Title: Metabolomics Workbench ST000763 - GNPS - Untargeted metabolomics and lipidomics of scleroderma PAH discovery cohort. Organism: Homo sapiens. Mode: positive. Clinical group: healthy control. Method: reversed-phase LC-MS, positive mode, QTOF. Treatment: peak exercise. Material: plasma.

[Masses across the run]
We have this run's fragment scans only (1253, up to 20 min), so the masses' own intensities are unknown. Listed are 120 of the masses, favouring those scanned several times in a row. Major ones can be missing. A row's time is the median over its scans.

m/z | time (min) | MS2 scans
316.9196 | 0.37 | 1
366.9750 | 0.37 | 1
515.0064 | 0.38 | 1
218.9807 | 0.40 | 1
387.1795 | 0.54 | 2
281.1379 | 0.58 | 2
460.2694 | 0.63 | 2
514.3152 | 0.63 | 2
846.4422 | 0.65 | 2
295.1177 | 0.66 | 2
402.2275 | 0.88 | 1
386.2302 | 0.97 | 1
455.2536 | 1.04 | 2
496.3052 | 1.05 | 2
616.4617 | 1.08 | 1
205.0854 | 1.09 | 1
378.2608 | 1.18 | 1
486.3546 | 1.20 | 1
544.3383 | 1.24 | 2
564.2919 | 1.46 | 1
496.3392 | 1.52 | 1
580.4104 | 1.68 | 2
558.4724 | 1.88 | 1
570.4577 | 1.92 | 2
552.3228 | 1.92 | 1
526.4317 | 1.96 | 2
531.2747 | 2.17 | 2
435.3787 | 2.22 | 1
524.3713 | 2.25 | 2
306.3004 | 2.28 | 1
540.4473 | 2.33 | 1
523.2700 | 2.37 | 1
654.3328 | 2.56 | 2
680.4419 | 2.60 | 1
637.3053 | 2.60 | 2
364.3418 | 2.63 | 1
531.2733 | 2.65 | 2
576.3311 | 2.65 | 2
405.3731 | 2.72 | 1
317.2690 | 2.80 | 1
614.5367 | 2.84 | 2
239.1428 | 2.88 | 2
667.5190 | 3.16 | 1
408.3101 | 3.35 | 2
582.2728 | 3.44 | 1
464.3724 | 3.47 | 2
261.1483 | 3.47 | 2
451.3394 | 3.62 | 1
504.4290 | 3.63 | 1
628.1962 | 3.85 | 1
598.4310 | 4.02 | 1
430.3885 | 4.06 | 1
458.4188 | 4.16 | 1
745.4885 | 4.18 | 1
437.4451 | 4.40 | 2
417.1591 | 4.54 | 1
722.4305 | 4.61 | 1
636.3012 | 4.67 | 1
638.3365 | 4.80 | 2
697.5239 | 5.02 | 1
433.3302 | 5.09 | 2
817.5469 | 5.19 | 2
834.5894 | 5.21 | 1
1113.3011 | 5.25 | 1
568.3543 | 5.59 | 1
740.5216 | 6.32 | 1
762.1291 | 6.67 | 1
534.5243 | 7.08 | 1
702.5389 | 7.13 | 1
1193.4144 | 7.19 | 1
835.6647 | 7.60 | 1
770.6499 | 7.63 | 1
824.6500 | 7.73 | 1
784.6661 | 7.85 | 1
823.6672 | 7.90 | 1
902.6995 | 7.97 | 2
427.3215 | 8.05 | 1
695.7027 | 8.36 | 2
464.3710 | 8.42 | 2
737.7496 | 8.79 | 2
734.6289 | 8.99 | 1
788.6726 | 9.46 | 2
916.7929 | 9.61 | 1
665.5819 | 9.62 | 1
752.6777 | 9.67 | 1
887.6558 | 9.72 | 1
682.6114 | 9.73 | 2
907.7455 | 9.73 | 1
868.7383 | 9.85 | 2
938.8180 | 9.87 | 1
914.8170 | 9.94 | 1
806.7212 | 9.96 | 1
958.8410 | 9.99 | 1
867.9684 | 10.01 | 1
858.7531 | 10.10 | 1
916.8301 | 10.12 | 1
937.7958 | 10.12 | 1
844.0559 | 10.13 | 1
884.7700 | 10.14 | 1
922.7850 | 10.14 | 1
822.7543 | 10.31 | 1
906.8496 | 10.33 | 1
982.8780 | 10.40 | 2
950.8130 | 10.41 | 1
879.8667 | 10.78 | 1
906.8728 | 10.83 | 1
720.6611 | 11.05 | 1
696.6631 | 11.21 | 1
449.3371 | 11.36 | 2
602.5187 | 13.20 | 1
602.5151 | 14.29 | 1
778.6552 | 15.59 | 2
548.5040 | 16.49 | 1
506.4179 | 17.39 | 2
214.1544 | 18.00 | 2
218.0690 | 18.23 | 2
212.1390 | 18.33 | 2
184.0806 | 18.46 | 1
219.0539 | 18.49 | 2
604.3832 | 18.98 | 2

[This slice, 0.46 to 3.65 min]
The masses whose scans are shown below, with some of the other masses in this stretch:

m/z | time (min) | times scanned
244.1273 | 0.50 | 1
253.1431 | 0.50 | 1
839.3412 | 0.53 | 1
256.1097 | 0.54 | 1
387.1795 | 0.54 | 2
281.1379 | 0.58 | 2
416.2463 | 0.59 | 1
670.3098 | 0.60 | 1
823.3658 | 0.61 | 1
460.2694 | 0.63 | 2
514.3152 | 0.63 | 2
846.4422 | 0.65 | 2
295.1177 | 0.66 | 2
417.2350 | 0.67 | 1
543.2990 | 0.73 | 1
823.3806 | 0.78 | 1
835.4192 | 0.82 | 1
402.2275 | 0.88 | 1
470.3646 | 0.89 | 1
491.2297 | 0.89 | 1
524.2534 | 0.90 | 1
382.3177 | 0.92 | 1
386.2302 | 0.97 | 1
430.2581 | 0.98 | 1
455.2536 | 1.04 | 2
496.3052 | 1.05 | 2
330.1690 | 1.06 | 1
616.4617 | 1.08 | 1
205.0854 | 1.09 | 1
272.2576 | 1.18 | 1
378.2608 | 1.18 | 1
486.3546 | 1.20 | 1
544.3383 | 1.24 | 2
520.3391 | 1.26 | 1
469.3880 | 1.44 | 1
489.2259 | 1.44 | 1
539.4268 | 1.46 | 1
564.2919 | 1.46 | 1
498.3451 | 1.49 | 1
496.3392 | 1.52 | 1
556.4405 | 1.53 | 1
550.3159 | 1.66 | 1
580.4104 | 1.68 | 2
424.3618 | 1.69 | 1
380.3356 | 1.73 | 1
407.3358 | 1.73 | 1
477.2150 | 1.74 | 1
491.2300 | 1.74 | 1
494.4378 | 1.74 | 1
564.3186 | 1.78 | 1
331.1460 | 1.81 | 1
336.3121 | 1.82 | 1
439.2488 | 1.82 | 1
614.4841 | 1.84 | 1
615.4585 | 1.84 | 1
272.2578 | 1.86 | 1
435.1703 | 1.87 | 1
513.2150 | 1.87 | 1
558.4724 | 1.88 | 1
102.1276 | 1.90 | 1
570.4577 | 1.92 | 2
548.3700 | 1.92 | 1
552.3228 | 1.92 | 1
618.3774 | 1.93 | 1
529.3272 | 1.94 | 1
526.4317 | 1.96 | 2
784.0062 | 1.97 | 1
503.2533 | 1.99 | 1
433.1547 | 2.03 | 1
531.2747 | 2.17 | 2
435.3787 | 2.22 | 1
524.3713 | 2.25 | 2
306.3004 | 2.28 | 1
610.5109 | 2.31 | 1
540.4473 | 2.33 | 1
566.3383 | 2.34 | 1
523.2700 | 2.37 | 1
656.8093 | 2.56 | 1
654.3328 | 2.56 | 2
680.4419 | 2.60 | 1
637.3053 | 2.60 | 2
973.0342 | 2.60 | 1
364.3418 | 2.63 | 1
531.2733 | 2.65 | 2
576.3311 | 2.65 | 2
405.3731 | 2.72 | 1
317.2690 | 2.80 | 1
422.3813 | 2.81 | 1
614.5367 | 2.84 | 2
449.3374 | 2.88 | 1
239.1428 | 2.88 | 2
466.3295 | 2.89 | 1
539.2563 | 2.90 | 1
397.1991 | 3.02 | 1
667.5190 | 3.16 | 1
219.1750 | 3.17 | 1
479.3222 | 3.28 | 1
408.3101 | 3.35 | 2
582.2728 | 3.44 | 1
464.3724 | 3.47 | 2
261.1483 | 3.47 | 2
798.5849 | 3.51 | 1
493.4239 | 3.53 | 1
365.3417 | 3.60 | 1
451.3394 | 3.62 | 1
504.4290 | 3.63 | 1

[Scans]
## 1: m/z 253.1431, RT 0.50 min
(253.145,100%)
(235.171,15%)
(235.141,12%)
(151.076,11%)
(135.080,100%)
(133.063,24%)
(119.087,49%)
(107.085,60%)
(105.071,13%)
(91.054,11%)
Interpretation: Likely formula C14H20O4 ([M+H]+, ion C14H21O4+). Estimated probability 0.91.
Fragment ions: 253.145: precursor; 151.076: C9H11O2+ (C5H10O2 lost); 135.080: C9H11O+ (C5H10O3 lost); 119.087: C9H11+ (C5H10O4 lost); 107.085: C8H11+ (C6H10O4 lost); 105.071: C8H9+ (C6H12O4 lost); 91.054: C7H7+ (C7H14O4 lost)
Structure candidates for C14H20O4 [M+H]+, most likely first: 0.40 Cc1ccc(C2OCC(CO)(CO)CO2)cc1C; 0.60 something else

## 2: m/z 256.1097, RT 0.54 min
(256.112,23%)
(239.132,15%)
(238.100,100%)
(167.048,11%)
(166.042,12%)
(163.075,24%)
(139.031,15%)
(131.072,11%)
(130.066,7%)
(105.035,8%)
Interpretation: Tentative: Radafaxine (C13H18ClNO2, [M+H]+), CC1NC(C)(C)COC1(O)c1cccc(Cl)c1, or a close isomer. Alternative with the same formula: hydroxybupropion (CC(NC(C)(C)CO)C(=O)c1cccc(Cl)c1).
Fragment ions: 256.112: precursor; 238.100: C13H17ClNO+ (H2O lost); 166.042: C9H9ClN+ (C4H10O2 lost); 139.031: C8H8Cl+ (C5H11NO2 lost); 131.072: C9H9N+•; 130.066: C9H8N+

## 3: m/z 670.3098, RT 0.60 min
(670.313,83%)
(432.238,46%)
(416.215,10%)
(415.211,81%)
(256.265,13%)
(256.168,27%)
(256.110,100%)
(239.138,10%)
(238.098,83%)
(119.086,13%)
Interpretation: Fragments with one fitting formula: 119.086 C9H11+.

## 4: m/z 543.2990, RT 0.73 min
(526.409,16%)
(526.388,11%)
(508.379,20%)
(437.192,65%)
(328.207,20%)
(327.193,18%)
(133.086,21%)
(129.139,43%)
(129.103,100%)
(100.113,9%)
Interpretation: Fragments with one fitting formula: 129.139 C7H17N2+, 129.103 C6H13N2O+.

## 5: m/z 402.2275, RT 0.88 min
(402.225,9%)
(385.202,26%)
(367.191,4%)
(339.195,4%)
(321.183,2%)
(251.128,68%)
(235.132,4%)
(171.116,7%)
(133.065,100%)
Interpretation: Tentative composition C23H32NO5+. Estimated probability 0.67.
Fragment ions: 402.225: precursor; 385.202: C23H29O5+ (NH3 lost); 367.191: C23H27O4+ (H2O + NH3 lost); 251.128: C14H19O4+ (C9H13NO lost); 171.116: C13H15+; 133.065: C9H9O+

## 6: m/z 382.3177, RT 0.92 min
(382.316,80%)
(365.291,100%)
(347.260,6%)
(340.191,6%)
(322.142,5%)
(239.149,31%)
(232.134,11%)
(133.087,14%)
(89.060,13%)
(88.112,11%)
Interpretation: Likely formula C19H40O6 ([M+NH4]+, ion C19H44NO6+). Estimated probability 0.93. Class: Organooxygen compounds.
Fragment ions: 382.316: precursor; 365.291: C19H41O6+ (NH3 lost); 239.149: C10H23O6+ (C9H21N lost); 133.087: C6H13O3+; 89.060: C4H9O2+
Structure candidates for C19H40O6 [M+NH4]+, most likely first: 0.10 CC(C)CCCCCCOCCOCCOCCOCCOCCO; 0.06 3,6,9,12,15-Pentaoxatetracosan-1-ol, CCCCCCCCCOCCOCCOCCOCCOCCO; 0.06 CCC(C)CCCCCOCCOCCOCCOCCOCCO; 0.78 something else

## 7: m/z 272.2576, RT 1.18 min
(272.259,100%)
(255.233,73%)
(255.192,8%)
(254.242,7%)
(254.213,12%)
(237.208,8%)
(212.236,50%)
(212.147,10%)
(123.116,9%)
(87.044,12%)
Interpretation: Composition C16H34NO2+; not identified further. Estimated probability 0.97.
Fragment ions: 272.259: precursor; 255.233: C16H31O2+ (NH3 lost); 123.116: C9H15+; 87.044: C4H7O2+ (C12H27N lost)

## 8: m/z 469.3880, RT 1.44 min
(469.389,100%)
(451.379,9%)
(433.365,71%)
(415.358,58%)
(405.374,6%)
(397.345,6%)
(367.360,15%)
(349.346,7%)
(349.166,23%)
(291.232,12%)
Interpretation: Neutral losses: H2O to 451.379, 3 H2O to 415.358.

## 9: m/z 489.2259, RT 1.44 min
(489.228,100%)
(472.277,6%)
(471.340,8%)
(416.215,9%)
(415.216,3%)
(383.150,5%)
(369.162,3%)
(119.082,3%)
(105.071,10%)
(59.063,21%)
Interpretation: Fragments with one fitting formula: 119.082 C4H11N2O2+, 105.071 C8H9+.

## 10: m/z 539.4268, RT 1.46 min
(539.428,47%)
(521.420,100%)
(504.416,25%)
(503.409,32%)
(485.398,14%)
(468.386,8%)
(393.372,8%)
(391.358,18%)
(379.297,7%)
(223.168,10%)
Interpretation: Tentative composition C32H59O6+. Estimated probability 0.77.
Fragment ions: 539.428: precursor; 521.420: C32H57O5+ (H2O lost); 504.416: C32H56O4+•; 503.409: C32H55O4+ (2 H2O lost); 485.398: C32H53O3+ (3 H2O lost); 393.372: C26H49O2+ (C6H10O4 lost); 391.358: C26H47O2+ (C6H12O4 lost); 223.168: C14H23O2+
Structure candidates for C32H58O6 [M+H]+, most likely first: 0.10 13,20-dioxodotriacontanedioic acid, O=C(O)CCCCCCCCCCCC(=O)CCCCCCC(=O)CCCCCCCCCCCC(=O)O; 0.90 something else

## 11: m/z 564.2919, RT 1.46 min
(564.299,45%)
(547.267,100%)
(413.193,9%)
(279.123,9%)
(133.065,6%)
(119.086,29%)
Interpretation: Neutral losses: NH3 to 547.267. Fragments with one fitting formula: 119.086 C9H11+.

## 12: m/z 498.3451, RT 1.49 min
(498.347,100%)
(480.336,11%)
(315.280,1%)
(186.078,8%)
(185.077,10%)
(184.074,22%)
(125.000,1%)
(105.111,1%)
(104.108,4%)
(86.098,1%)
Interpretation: Tentative composition C24H51NO7P+. What was isolated is the M+2 isotope of that ion.

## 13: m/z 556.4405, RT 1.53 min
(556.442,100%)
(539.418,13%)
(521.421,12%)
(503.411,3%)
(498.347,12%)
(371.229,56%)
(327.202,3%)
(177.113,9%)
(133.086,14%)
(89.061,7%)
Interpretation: [M+NH4]+ of C28H58O9; a weak lead is Octaethylene glycol monododecyl ether, CCCCCCCCCCCCOCCOCCOCCOCCOCCOCCOCCOCCO or something close to it. Estimated probability 0.60. Class: Organooxygen compounds.
Fragment ions: 556.442: precursor; 539.418: C28H59O9+ (NH3 lost); 371.229: C16H35O9+ (C12H27N lost); 327.202: C14H31O8+; 177.113: C8H17O4+; 133.086: C6H13O3+

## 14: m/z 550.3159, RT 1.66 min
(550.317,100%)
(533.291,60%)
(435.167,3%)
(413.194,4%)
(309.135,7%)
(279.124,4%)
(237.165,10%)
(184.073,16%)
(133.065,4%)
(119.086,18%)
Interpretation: Neutral losses: NH3 to 533.291. Candidate ion formulas, none certain: C33H44NO6+ 0.87. If C33H44NO6+: peaks explained: 533.291 C33H41O6+, 309.135 C16H21O6+, 279.124 C15H19O5+, 237.165 C18H21+, 133.065 C9H9O+, 119.086 C9H11+.

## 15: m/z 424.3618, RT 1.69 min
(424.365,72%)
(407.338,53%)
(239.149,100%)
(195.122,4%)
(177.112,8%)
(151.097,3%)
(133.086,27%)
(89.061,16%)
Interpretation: [M+NH4]+ of C22H46O6; probably Laureth-5, CCCCCCCCCCCCOCCOCCOCCOCCOCCO or a near isomer. Estimated probability 0.78.
Fragment ions: 424.365: precursor; 407.338: C22H47O6+ (NH3 lost); 239.149: C10H23O6+ (C12H27N lost)

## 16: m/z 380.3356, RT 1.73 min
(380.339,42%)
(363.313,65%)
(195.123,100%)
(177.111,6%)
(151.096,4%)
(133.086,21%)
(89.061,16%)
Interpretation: [M+NH4]+ of C20H42O5; probably 3,6,9,12-Tetraoxatetracosan-1-ol, CCCCCCCCCCCCOCCOCCOCCOCCO or a near isomer. Estimated probability 0.79. Class: Organooxygen compounds.
Fragment ions: 380.339: precursor; 363.313: C20H43O5+ (NH3 lost); 195.123: C8H19O5+ (C12H27N lost)

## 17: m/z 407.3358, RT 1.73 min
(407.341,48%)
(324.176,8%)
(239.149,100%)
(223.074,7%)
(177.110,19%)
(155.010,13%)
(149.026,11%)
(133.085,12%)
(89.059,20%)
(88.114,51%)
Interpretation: Elutes with scan 15, and together they fit one molecule, C22H46O6, as [M+NH4]+ there and [M+H]+ here. That would make the ion C22H47O6+.
Fragment ions: 407.341: precursor; 239.149: C10H23O6+ (C12H24 lost)

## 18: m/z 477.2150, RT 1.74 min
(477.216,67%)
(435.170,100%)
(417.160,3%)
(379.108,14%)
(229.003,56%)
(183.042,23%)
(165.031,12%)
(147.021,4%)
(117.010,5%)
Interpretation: Tentative composition C22H39O7P2+. Estimated probability 0.74. Class: Benzene and substituted derivatives.
Fragment ions: 477.216: precursor; 435.170: C19H33O7P2+ (C3H6 lost); 379.108: C15H25O7P2+ (C7H14 lost); 229.003: C5H11O6P2+; 165.031: C5H10O4P+; 147.021: C5H8O3P+

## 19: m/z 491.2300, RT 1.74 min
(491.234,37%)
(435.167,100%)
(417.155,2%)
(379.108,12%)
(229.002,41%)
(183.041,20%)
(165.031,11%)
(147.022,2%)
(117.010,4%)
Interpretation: Tentative composition C23H41O7P2+.

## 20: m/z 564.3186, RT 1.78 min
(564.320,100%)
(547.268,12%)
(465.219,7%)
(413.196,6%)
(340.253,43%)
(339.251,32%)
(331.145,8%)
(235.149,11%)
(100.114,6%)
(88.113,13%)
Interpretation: Fragments with one fitting formula: 88.113 C5H14N+.

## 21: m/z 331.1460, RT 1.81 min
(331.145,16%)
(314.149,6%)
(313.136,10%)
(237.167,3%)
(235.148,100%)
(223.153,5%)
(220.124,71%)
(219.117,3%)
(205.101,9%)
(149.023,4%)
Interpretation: Candidate ion formulas, none certain: C18H23N2O2S+ 0.11.

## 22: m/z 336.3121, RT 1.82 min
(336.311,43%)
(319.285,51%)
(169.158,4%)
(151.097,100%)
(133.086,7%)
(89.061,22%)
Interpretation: [M+NH4]+ of C18H38O4; probably Triethylene Glycol Monododecyl Ether, CCCCCCCCCCCCOCCOCCOCCO or a near isomer. Estimated probability 0.80. Class: Organooxygen compounds.
Fragment ions: 336.311: precursor; 319.285: C18H39O4+ (NH3 lost); 151.097: C6H15O4+ (C12H27N lost)

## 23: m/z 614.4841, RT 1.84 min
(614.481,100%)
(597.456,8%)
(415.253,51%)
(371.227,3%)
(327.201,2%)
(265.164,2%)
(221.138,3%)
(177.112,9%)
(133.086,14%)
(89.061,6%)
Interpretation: Likely formula C31H64O10 ([M+NH4]+, ion C31H68NO10+). Estimated probability 0.85.
Fragment ions: 614.481: precursor; 597.456: C31H65O10+ (NH3 lost); 415.253: C18H39O10+ (C13H29N lost); 371.227: C16H35O9+; 327.201: C14H31O8+; 221.138: C10H21O5+; 177.112: C8H17O4+; 133.086: C6H13O3+
Structure candidates for C31H64O10 [M+NH4]+, most likely first: 0.05 CCCCCCCCCCCCCOCCOCCOCCOCCOCCOCCOCCOCCOCCO; 0.05 CCCCCCCC(CCCCC)OCCOCCOCCOCCOCCOCCOCCOCCOCCO; 0.03 CCCCCCCCCCCC(C)OCCOCCOCCOCCOCCOCCOCCOCCOCCO (in silico); 0.87 something else

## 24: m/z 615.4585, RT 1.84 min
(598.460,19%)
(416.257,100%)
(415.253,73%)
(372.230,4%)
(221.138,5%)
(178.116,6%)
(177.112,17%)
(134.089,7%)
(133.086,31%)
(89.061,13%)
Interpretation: Composition C36H64NaO6+; not identified further. This ion alone may not settle the call.

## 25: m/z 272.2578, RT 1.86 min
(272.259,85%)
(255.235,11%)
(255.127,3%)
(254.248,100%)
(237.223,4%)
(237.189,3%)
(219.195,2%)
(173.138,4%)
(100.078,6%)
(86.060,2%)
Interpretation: Tentative composition C16H34NO2+. A better scan would help confirm this. Estimated probability 0.71.
Fragment ions: 272.259: precursor; 254.248: C16H32NO+ (H2O lost)

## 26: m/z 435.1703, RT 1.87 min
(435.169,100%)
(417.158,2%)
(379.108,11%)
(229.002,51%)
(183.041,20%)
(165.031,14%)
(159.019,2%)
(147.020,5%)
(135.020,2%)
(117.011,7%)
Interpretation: Tentative composition C19H33O7P2+. A better scan would help confirm this.

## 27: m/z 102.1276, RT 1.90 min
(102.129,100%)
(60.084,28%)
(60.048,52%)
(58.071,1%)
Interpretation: Tentative composition C6H16N+.

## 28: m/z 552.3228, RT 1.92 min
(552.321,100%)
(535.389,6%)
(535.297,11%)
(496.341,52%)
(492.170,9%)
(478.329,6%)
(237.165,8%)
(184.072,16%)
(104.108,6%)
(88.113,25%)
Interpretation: Neutral losses: NH3 to 535.297. Fragments with one fitting formula: 104.108 C5H14NO+, 88.113 C5H14N+.

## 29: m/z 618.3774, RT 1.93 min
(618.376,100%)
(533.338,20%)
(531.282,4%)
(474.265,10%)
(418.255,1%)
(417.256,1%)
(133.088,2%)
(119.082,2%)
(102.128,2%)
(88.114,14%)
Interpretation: Fragments with one fitting formula: 119.082 C4H11N2O2+, 102.128 C6H16N+.

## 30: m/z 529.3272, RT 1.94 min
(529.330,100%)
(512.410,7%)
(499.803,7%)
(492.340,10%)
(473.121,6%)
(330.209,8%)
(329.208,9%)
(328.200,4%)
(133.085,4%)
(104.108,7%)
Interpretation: Fragments with one fitting formula: 104.108 C5H14NO+. Possible markers: 104.108 (choline).

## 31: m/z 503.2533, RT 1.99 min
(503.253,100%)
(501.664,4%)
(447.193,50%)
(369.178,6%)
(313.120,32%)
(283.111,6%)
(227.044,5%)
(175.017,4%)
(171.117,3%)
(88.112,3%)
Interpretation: Neutral losses: C4H8 to 447.193. Fragments with one fitting formula: 171.117 C13H15+, 88.112 C5H14N+.

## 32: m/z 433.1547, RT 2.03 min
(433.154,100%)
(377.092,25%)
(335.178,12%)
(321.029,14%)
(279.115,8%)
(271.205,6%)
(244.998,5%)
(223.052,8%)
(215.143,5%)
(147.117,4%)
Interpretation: Neutral losses: C4H8 to 377.092, H3PO4 to 335.178. Fragments with one fitting formula: 147.117 C11H15+.

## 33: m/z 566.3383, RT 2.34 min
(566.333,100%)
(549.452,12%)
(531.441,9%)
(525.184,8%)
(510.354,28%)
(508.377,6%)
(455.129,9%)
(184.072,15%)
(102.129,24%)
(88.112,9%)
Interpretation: Fragments with one fitting formula: 88.112 C5H14N+.

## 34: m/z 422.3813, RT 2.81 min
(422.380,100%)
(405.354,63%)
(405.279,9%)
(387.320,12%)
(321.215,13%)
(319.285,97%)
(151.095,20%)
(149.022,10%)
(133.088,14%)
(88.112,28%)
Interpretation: Fragments with one fitting formula: 88.112 C5H14N+.

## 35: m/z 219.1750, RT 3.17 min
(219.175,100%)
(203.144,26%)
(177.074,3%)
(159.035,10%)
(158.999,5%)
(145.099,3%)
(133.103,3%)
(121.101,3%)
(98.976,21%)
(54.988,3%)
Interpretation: Composition C15H23O+; not identified further. A better scan would help confirm this.

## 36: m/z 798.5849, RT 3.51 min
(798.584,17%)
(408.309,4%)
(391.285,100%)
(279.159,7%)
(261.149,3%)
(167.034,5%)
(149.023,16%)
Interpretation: Likely formula C24H38O4 ([2M+NH4]+, ion C48H80NO8+). This ion alone may not settle the call. Estimated probability 0.72.
Fragment ions: 798.584: precursor; 391.285: C24H39O4+; 279.159: C16H23O4+; 167.034: C8H7O4+; 149.023: C8H5O3+

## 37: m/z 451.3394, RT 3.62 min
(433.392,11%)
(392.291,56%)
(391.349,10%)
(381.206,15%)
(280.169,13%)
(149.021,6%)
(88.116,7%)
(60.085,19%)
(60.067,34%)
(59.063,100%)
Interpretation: Tentative composition C25H48NaO5+. This ion alone may not settle the call.

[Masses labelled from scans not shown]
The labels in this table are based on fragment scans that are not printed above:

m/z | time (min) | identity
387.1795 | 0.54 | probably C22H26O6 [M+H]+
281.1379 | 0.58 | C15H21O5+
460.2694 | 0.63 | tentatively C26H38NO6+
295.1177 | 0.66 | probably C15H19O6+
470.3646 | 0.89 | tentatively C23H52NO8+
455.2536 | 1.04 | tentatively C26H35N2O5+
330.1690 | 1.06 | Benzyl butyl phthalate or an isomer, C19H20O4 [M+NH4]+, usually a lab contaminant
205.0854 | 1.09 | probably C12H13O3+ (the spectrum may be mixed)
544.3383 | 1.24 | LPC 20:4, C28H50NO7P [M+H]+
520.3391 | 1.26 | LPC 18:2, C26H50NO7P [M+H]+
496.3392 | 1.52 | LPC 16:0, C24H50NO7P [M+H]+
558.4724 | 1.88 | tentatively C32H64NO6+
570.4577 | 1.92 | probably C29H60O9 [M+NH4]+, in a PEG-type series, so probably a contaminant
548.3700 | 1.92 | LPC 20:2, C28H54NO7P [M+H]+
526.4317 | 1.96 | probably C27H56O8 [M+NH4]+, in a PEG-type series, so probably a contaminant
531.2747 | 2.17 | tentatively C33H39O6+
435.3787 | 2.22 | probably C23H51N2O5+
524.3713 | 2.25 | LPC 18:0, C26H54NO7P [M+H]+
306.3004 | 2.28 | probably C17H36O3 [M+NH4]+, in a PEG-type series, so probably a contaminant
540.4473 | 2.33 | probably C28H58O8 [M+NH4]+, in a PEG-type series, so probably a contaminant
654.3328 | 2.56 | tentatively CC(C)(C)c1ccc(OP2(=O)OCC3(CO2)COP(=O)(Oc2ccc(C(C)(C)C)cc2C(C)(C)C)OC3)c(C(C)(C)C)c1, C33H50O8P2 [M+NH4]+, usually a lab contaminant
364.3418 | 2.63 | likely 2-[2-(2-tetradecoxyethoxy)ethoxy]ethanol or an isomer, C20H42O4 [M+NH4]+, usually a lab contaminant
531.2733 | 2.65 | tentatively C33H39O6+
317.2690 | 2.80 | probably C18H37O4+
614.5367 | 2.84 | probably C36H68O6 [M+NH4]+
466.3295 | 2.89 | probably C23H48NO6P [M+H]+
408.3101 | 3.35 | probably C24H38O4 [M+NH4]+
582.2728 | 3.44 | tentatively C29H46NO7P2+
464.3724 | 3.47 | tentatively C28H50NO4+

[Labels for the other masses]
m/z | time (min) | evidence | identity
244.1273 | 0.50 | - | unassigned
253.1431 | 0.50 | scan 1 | probably C14H20O4 [M+H]+
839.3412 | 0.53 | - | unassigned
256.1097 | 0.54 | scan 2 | tentatively Radafaxine or an isomer, C13H18ClNO2 [M+H]+
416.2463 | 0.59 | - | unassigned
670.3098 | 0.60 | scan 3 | unassigned
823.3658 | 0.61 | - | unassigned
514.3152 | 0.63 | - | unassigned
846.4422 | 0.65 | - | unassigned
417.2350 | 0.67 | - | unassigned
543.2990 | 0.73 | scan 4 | unassigned
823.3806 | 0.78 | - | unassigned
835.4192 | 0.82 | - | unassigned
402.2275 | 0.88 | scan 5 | tentatively C23H32NO5+
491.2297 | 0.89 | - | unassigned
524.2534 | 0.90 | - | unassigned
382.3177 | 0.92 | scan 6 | probably C19H40O6 [M+NH4]+
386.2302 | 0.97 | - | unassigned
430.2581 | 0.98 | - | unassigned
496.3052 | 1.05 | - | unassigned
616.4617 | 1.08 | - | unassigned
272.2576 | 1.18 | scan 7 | C16H34NO2+
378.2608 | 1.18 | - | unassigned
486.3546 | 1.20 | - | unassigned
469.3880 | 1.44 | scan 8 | unassigned
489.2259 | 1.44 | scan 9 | unassigned
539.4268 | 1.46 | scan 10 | tentatively C32H59O6+
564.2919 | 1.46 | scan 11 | unassigned
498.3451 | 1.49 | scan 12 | perhaps an isotope peak of C24H51NO7P+
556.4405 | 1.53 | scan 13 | tentatively Octaethylene glycol monododecyl ether or an isomer, C28H58O9 [M+NH4]+, usually a lab contaminant
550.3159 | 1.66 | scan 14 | unassigned
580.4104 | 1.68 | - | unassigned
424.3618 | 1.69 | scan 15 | likely Laureth-5 or an isomer, C22H46O6 [M+NH4]+, usually a lab contaminant
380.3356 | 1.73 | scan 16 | likely 3,6,9,12-Tetraoxatetracosan-1-ol or an isomer, C20H42O5 [M+NH4]+, usually a lab contaminant
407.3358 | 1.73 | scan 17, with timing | probably [M+H]+ of the molecule that gives 424.3618 (likely Laureth-5 or an isomer), usually a lab contaminant
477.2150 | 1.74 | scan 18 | tentatively C22H39O7P2+
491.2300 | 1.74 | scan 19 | tentatively C23H41O7P2+
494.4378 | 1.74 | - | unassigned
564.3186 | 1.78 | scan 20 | unassigned
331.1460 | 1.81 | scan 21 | unassigned
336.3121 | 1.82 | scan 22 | likely Triethylene Glycol Monododecyl Ether or an isomer, C18H38O4 [M+NH4]+, usually a lab contaminant
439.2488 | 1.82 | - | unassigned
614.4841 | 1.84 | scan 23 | probably C31H64O10 [M+NH4]+, in a PEG-type series, so probably a contaminant
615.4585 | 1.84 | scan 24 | probably C36H64NaO6+
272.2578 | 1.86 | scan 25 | tentatively C16H34NO2+
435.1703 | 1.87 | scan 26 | tentatively C19H33O7P2+
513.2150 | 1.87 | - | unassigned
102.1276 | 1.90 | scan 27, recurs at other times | tentatively C6H16N+ (perhaps background, or a peak's tail)
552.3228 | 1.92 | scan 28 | unassigned
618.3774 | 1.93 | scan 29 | unassigned
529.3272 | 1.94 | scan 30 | unassigned
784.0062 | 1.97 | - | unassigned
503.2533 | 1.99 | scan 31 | unassigned
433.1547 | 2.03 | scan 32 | unassigned
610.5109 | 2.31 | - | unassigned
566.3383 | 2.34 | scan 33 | unassigned
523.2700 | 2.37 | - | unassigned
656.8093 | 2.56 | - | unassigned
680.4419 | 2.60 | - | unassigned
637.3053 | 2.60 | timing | probably [M+H]+ of the molecule that gives 654.3328 (C33H50O8P2), usually a lab contaminant
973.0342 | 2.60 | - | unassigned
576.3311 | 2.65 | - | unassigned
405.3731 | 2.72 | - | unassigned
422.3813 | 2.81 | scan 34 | unassigned
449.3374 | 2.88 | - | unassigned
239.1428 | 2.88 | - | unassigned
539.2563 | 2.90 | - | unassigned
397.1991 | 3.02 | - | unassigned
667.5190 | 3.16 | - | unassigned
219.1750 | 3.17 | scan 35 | probably C15H23O+
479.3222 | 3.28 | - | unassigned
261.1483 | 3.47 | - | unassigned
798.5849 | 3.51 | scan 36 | probably C24H38O4 [2M+NH4]+
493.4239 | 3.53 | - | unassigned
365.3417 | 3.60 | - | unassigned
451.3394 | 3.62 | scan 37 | tentatively C25H48NaO5+
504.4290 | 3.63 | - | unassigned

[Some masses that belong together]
- At 1.69 min, 2 masses probably come from one molecule, likely Laureth-5 or an isomer (C22H46O6), usually a lab contaminant: 424.3618 [M+NH4]+ and 407.3358 [M+H]+.
- At 2.56 min, 2 masses probably come from one molecule, tentatively CC(C)(C)c1ccc(OP2(=O)OCC3(CO2)COP(=O)(Oc2ccc(C(C)(C)C)cc2C(C)(C)C)OC3)c(C(C)(C)C)c1 (C33H50O8P2), usually a lab contaminant: 654.3328 [M+NH4]+ and 637.3053 [M+H]+.